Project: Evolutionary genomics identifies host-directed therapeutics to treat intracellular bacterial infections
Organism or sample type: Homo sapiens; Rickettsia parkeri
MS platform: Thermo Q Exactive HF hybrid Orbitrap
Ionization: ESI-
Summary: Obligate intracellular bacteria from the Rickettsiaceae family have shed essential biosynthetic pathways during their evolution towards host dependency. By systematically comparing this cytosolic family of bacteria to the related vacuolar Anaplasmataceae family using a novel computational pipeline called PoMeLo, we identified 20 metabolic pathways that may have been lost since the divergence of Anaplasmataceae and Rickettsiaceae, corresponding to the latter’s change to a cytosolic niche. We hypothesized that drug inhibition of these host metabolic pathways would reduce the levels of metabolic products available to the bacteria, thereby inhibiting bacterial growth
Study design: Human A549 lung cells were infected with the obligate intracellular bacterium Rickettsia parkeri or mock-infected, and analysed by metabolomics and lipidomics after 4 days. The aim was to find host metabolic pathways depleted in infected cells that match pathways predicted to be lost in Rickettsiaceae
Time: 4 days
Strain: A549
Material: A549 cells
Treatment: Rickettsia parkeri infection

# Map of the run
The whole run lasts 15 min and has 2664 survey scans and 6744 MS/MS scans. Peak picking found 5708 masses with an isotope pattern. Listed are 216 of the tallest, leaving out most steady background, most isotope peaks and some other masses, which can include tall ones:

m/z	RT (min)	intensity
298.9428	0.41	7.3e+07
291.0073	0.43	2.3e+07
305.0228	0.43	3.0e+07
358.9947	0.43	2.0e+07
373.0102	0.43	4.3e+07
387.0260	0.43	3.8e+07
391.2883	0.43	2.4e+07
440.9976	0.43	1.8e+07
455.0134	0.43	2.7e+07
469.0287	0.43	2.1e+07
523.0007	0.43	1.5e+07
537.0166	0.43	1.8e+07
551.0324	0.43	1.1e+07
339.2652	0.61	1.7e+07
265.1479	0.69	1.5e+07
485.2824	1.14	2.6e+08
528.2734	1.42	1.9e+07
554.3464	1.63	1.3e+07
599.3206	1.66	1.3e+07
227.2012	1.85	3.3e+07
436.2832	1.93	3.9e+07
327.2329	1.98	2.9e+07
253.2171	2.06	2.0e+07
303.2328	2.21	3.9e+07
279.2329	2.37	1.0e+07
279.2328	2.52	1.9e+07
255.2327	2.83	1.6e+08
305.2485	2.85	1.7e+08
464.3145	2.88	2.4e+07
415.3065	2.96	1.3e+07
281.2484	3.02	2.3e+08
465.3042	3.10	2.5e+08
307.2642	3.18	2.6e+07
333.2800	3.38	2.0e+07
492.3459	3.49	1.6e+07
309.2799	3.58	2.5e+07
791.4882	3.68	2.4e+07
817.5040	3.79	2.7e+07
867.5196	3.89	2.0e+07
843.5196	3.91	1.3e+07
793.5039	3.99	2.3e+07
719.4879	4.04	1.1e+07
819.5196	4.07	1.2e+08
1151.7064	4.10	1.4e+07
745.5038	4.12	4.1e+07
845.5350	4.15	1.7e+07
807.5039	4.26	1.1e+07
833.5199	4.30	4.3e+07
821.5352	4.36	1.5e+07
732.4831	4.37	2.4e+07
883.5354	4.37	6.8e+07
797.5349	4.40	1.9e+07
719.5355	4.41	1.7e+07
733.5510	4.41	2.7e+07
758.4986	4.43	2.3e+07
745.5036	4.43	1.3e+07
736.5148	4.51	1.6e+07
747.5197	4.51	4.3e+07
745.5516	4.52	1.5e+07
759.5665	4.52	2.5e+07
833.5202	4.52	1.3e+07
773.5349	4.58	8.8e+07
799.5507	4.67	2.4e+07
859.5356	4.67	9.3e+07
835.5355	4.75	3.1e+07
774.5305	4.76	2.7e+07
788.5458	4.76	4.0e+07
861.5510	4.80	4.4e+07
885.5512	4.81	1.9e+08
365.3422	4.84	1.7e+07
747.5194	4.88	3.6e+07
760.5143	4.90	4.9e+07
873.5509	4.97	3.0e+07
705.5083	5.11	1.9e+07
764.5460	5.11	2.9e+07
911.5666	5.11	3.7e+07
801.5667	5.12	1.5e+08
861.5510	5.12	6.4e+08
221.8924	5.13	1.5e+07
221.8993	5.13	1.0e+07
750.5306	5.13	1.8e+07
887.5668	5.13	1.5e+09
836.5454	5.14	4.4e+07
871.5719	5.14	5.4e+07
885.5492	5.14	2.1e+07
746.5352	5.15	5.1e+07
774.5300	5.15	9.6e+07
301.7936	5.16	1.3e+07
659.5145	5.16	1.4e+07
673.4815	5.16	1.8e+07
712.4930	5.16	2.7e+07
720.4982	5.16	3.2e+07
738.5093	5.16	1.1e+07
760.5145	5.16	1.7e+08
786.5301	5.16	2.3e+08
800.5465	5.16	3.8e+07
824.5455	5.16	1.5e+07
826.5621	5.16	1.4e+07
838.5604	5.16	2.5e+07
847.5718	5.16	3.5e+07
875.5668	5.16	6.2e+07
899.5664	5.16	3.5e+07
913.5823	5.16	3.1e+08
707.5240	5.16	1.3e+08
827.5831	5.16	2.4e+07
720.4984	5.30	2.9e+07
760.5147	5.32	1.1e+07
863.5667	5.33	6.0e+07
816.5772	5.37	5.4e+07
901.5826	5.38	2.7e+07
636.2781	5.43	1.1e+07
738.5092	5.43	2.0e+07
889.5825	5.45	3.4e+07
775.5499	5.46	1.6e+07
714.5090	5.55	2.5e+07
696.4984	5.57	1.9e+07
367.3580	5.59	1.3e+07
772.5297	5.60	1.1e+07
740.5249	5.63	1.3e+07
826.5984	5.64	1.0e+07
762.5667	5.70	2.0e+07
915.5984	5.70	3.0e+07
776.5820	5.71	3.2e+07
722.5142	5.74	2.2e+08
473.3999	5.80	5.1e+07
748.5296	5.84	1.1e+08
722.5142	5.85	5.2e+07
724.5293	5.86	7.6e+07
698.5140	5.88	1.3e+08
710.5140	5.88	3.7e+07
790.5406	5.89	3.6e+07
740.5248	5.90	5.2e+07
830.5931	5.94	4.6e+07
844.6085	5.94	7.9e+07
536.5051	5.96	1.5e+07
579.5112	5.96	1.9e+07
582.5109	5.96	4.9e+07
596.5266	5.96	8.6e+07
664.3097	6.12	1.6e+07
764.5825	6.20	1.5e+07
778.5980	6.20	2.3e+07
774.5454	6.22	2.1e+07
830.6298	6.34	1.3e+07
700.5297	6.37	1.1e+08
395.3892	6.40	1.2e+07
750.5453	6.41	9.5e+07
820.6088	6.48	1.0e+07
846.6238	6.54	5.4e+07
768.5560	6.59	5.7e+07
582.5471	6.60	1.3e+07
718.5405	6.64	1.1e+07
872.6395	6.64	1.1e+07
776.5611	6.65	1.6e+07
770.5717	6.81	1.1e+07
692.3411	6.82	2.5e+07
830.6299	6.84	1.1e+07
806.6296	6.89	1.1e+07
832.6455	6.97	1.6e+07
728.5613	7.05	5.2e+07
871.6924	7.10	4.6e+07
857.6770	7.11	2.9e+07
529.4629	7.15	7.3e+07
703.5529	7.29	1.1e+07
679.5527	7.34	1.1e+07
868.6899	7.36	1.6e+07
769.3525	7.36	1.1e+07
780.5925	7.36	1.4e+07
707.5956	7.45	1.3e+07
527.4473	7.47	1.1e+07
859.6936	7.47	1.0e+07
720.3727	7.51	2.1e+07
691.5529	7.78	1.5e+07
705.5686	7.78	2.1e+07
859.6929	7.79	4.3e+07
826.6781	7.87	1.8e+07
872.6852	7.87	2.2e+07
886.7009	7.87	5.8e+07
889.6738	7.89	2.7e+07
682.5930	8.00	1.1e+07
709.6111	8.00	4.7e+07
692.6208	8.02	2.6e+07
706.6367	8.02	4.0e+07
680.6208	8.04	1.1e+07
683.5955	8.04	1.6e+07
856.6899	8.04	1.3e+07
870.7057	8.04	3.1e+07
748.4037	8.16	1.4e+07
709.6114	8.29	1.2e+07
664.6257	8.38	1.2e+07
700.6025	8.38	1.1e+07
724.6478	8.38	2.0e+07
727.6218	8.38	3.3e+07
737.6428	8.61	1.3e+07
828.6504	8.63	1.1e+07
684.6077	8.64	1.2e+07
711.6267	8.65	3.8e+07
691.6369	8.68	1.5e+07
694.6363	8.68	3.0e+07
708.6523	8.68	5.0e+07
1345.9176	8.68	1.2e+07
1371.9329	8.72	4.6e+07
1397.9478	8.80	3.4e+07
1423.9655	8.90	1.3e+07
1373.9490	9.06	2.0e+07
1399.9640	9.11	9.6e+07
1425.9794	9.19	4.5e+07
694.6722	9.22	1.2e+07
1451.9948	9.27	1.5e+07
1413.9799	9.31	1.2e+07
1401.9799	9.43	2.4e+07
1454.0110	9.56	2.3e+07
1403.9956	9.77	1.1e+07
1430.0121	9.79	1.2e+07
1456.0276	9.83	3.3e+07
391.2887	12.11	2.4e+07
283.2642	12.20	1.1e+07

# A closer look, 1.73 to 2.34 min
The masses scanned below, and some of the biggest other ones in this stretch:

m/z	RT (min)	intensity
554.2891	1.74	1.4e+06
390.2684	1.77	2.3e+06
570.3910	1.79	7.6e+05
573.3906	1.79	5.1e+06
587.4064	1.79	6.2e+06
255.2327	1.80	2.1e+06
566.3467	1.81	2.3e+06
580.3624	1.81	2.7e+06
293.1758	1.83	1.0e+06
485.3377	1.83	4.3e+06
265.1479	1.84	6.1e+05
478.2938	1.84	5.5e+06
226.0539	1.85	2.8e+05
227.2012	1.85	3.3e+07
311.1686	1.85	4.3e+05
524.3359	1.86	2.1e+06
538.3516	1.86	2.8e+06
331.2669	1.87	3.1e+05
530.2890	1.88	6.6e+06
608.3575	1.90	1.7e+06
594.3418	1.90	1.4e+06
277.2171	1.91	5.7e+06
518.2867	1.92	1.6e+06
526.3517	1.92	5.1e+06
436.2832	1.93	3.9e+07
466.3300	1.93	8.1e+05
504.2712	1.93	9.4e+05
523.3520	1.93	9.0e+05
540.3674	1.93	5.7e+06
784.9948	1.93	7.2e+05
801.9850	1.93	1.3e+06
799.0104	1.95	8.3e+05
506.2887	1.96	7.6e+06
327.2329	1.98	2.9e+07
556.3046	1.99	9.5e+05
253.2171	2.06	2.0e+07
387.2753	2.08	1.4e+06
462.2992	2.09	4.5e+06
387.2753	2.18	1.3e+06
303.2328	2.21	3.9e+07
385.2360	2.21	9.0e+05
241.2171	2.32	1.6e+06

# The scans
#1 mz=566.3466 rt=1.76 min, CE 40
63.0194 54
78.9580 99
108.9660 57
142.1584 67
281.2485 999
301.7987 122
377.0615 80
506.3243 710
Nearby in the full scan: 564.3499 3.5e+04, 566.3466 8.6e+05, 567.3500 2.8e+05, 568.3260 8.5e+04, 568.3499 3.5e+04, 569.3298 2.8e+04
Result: Level 3: LPC 18:1 | C26H52NO7P | [M+HCOO]-. Double-bond position and branching are not determined.
Assigned peaks: 506.3243 C25H49NO7P- (C2H4O2 lost); 281.2485 C18H33O2-; 78.9580 O3P-

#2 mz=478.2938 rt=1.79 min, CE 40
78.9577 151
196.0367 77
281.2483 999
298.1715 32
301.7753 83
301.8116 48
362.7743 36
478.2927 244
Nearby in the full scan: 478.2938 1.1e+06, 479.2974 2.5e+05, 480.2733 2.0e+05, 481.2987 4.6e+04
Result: Lipid: LPE 18:1 (C23H46NO7P, [M-H]-). The chain is known only by its carbons and double bonds.
Assigned peaks: 478.2927 precursor; 281.2483 C18H33O2- (C5H12NO5P lost)

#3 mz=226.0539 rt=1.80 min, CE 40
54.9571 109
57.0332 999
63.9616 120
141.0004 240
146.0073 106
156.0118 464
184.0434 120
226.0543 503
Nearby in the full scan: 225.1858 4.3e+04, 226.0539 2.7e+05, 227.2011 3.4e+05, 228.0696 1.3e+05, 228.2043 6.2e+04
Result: Ion formula C10H12NO3S-; adduct and structure open.

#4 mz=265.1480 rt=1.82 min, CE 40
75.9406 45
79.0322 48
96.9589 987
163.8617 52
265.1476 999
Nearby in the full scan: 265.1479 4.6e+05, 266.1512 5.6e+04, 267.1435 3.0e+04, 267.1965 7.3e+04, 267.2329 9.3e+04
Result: Ion formula probably C12H25O4S-.

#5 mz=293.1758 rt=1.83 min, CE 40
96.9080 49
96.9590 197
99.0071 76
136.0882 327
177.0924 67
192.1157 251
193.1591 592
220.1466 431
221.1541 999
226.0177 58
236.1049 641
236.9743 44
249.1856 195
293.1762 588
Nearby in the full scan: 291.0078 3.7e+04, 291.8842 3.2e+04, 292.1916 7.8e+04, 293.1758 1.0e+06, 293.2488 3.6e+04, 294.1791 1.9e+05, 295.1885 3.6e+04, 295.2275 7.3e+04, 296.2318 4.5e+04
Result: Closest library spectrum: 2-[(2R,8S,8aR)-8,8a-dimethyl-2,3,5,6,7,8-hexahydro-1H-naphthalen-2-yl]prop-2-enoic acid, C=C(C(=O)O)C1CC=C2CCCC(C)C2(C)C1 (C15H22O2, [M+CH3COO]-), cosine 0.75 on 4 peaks; too weak to name it. Ranked ion formulas (unconfirmed): C17H25O4- 0.83. If C17H25O4-: assigned product ions: 249.1856 C16H25O2-, 221.1541 C14H21O2-, 193.1591 C13H21O-, 177.0924 C11H13O2-. Neutral losses: CO2 to 249.1856.

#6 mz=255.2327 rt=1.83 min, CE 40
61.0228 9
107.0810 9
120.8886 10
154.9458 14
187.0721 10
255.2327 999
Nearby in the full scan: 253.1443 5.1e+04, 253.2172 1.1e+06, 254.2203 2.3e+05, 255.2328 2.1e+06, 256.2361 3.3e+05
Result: Ion formula probably C16H31O2-. This scan alone may not settle the call.

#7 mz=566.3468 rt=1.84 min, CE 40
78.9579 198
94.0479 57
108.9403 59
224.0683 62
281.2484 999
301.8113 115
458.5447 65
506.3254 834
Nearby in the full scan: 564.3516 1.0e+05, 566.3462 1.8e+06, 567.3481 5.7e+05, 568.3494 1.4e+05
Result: Lipid: LPC 18:1 (C26H52NO7P, [M+HCOO]-).
Assigned peaks: 506.3254 C25H49NO7P- (C2H4O2 lost); 281.2484 C18H33O2-; 224.0683 C7H15NO5P-

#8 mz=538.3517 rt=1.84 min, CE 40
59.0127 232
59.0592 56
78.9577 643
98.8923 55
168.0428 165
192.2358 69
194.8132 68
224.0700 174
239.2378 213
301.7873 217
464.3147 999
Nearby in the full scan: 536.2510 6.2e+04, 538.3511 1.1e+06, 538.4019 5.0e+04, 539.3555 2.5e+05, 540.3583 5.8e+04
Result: Tentatively the lipid LPC O-16:1 (C24H50NO6P, [M+CH3COO]-).
Assigned peaks: 464.3147 C23H47NO6P- (C3H6O2 lost); 239.2378 C16H31O-; 224.0700 C7H15NO5P-; 168.0428 C4H11NO4P-

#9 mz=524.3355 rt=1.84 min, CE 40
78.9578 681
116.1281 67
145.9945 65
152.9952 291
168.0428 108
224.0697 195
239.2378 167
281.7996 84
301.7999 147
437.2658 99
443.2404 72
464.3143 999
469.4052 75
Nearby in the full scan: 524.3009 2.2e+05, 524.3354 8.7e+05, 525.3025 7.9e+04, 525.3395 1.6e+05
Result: Elutes with scan 8, and together they fit one molecule, C24H50NO6P, as [M+CH3COO]- there and [M+HCOO]- here. The ion is then C25H51NO8P-.
Assigned peaks: 464.3143 C23H47NO6P- (C2H4O2 lost); 437.2658 C21H42O7P- (C4H9NO lost); 239.2378 C16H31O-; 224.0697 C7H15NO5P-; 168.0428 C4H11NO4P-; 152.9952 C3H6O5P-

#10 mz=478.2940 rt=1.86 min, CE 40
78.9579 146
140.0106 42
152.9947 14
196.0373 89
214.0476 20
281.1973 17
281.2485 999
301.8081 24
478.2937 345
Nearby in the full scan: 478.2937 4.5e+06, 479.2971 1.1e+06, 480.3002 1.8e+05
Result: Level 3: LPE 18:1 | C23H46NO7P | [M-H]-.
Assigned peaks: 478.2937 precursor; 281.2485 C18H33O2- (C5H12NO5P lost); 196.0373 C5H11NO5P-

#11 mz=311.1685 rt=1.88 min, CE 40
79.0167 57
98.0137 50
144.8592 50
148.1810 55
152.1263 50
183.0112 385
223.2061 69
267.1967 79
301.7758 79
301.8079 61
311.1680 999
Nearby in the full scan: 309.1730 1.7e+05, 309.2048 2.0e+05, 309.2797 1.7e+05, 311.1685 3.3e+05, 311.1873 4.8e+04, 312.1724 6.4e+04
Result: Likely formula C17H28O3S ([M-H]-, ion C17H27O3S-). This scan alone may not settle the call.
Structure candidates for C17H28O3S [M-H]-, most likely first: 4-undecan-3-ylbenzenesulfonic acid, CCCCCCCCC(CC)c1ccc(S(=O)(=O)O)cc1 25%; C11-LAS, CCCCCCC(CCCC)c1ccc(S(=O)(=O)O)cc1 9%; 4-undecylbenzenesulfonic acid, CCCCCCCCCCCc1ccc(S(=O)(=O)O)cc1 6%; not listed 60%
Assigned peaks: 311.1680 precursor; 267.1967 C16H27O3- (CS lost); 223.2061 C15H27O- (C2O2S lost); 183.0112 C8H7O3S- (C9H20 lost)

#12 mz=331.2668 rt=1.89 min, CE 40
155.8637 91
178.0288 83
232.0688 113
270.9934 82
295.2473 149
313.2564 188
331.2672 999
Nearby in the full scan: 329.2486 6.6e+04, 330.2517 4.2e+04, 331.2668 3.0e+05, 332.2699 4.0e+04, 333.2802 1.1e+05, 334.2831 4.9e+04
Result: Ion formula probably C19H37O4-. The selected precursor is its M+2 isotope peak.

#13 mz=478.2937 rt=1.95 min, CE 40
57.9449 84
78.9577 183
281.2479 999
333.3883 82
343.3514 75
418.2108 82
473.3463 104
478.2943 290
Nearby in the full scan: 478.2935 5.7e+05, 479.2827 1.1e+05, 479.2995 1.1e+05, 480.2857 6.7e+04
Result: Likely the lipid LPE 18:1 (C23H46NO7P, [M-H]-).
Assigned peaks: 478.2943 precursor; 281.2479 C18H33O2- (C5H12NO5P lost)

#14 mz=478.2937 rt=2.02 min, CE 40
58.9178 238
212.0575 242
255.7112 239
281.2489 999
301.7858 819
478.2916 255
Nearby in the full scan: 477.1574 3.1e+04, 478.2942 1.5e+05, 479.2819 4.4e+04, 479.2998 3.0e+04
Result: Ion formula C23H45NO7P-; adduct and structure open. This scan alone may not settle the call.

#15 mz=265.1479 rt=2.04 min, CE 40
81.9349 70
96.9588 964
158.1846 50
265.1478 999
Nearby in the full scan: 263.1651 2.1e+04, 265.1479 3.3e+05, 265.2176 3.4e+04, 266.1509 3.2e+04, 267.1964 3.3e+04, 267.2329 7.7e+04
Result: Ion formula probably C12H25O4S-.

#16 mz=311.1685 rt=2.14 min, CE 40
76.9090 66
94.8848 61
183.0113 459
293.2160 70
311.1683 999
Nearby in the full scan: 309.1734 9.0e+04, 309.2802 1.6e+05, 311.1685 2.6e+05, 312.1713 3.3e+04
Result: Likely formula C17H28O3S ([M-H]-, ion C17H27O3S-). Class: Benzene and substituted derivatives. This scan alone may not settle the call.
Structure candidates for C17H28O3S [M-H]-, most likely first: 4-undecan-3-ylbenzenesulfonic acid, CCCCCCCCC(CC)c1ccc(S(=O)(=O)O)cc1 12%; 4-undecan-6-ylbenzenesulfonic acid, CCCCCC(CCCCC)c1ccc(S(=O)(=O)O)cc1 10%; C11-LAS, CCCCCCC(CCCC)c1ccc(S(=O)(=O)O)cc1 6%; 4-undecan-2-ylbenzenesulfonic acid, CCCCCCCCCC(C)c1ccc(S(=O)(=O)O)cc1 6%; not listed 66%
Assigned peaks: 311.1683 precursor; 183.0113 C8H7O3S- (C9H20 lost)

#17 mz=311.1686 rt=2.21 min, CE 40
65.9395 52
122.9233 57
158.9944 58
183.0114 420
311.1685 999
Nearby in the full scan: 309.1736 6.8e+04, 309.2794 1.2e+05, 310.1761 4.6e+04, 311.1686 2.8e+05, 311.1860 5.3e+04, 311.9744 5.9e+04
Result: Ion formula probably C17H27O3S-.
Structure candidates for C17H28O3S [M-H]-, most likely first: C11-LAS, CCCCCCC(CCCC)c1ccc(S(=O)(=O)O)cc1 25%; 4-undecan-3-ylbenzenesulfonic acid, CCCCCCCCC(CC)c1ccc(S(=O)(=O)O)cc1 4%; not listed 71%
Assigned peaks: 311.1685 precursor; 183.0114 C8H7O3S- (C9H20 lost)

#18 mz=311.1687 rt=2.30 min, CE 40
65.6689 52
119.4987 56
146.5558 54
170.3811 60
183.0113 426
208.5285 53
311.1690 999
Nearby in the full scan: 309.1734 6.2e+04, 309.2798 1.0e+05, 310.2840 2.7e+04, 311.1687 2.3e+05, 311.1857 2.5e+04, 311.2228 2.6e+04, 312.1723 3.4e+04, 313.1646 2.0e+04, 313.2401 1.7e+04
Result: Likely formula C17H28O3S ([M-H]-, ion C17H27O3S-). Class: Benzene and substituted derivatives. This scan alone may not settle the call.
Structure candidates for C17H28O3S [M-H]-, most likely first: 4-undecan-3-ylbenzenesulfonic acid, CCCCCCCCC(CC)c1ccc(S(=O)(=O)O)cc1 12%; 4-undecan-6-ylbenzenesulfonic acid, CCCCCC(CCCCC)c1ccc(S(=O)(=O)O)cc1 10%; C11-LAS, CCCCCCC(CCCC)c1ccc(S(=O)(=O)O)cc1 6%; 4-undecan-2-ylbenzenesulfonic acid, CCCCCCCCCC(C)c1ccc(S(=O)(=O)O)cc1 6%; not listed 66%
Assigned peaks: 311.1690 precursor; 183.0113 C8H7O3S- (C9H20 lost)

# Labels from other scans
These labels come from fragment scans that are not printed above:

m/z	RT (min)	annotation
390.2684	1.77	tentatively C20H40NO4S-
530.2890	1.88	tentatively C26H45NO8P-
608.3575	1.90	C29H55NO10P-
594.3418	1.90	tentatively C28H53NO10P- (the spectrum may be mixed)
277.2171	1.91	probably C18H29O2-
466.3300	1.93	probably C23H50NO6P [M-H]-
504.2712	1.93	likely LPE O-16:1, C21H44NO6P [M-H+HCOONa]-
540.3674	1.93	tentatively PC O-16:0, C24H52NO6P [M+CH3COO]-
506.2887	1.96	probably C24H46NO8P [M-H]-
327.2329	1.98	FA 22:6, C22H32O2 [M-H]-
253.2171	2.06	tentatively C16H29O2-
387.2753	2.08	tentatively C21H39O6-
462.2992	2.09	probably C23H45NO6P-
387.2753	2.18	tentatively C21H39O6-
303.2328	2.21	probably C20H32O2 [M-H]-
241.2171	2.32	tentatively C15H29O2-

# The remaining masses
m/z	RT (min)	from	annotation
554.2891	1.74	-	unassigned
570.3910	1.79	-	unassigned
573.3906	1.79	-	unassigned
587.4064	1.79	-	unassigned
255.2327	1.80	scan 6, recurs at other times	tentatively C16H31O2- (perhaps background, or a peak's tail)
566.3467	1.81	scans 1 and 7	LPC 18:1, C26H52NO7P [M+HCOO]-
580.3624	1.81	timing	probably [M+CH3COO]- of the molecule that gives 566.3467 (LPC 18:1)
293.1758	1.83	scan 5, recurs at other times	unassigned (perhaps background, or a peak's tail)
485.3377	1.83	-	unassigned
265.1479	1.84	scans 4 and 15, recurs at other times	tentatively C12H25O4S- (perhaps background, or a peak's tail)
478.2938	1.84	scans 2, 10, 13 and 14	LPE 18:1, C23H46NO7P [M-H]-
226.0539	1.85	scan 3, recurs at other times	probably C10H12NO3S- (perhaps background, or a peak's tail)
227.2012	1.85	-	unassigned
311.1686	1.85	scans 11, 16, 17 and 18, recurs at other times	probably C17H28O3S [M-H]- (perhaps background, or a peak's tail)
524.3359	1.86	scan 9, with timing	probably [M+HCOO]- of the molecule that gives 538.3516 (tentatively LPC O-16:1)
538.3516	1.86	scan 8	tentatively LPC O-16:1, C24H50NO6P [M+CH3COO]-
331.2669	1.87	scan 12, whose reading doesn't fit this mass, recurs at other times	unassigned (perhaps background, or a peak's tail)
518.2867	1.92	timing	probably [M-H+CH3COONa]- of the molecule that gives 504.2712 (likely LPE O-16:1)
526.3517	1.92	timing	probably [M+HCOO]- of the molecule that gives 540.3674 (tentatively PC O-16:0)
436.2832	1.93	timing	probably [M-H]- of the molecule that gives 504.2712 (likely LPE O-16:1)
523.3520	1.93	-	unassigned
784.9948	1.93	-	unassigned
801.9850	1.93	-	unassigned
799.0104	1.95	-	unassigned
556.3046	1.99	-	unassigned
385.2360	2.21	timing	probably [M-H+CH3COONa]- of the molecule that gives 303.2328 (C20H32O2)

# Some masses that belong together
- At 1.81 min, 2 masses probably come from one molecule, LPC 18:1 (C26H52NO7P): 566.3467 [M+HCOO]- and 580.3624 [M+CH3COO]-.
- At 1.86 min, 2 masses probably come from one molecule, tentatively LPC O-16:1 (C24H50NO6P): 538.3516 [M+CH3COO]- and 524.3359 [M+HCOO]-.
- At 1.93 min, 3 masses probably come from one molecule, likely LPE O-16:1 (C21H44NO6P): 504.2712 [M-H+HCOONa]-, 436.2832 [M-H]- and 518.2867 [M-H+CH3COONa]-.
- At 1.93 min, 2 masses probably come from one molecule, tentatively PC O-16:0 (C24H52NO6P): 540.3674 [M+CH3COO]- and 526.3517 [M+HCOO]-.
- At 2.21 min, 2 masses probably come from one molecule, C20H32O2: 303.2328 [M-H]- and 385.2360 [M-H+CH3COONa]-.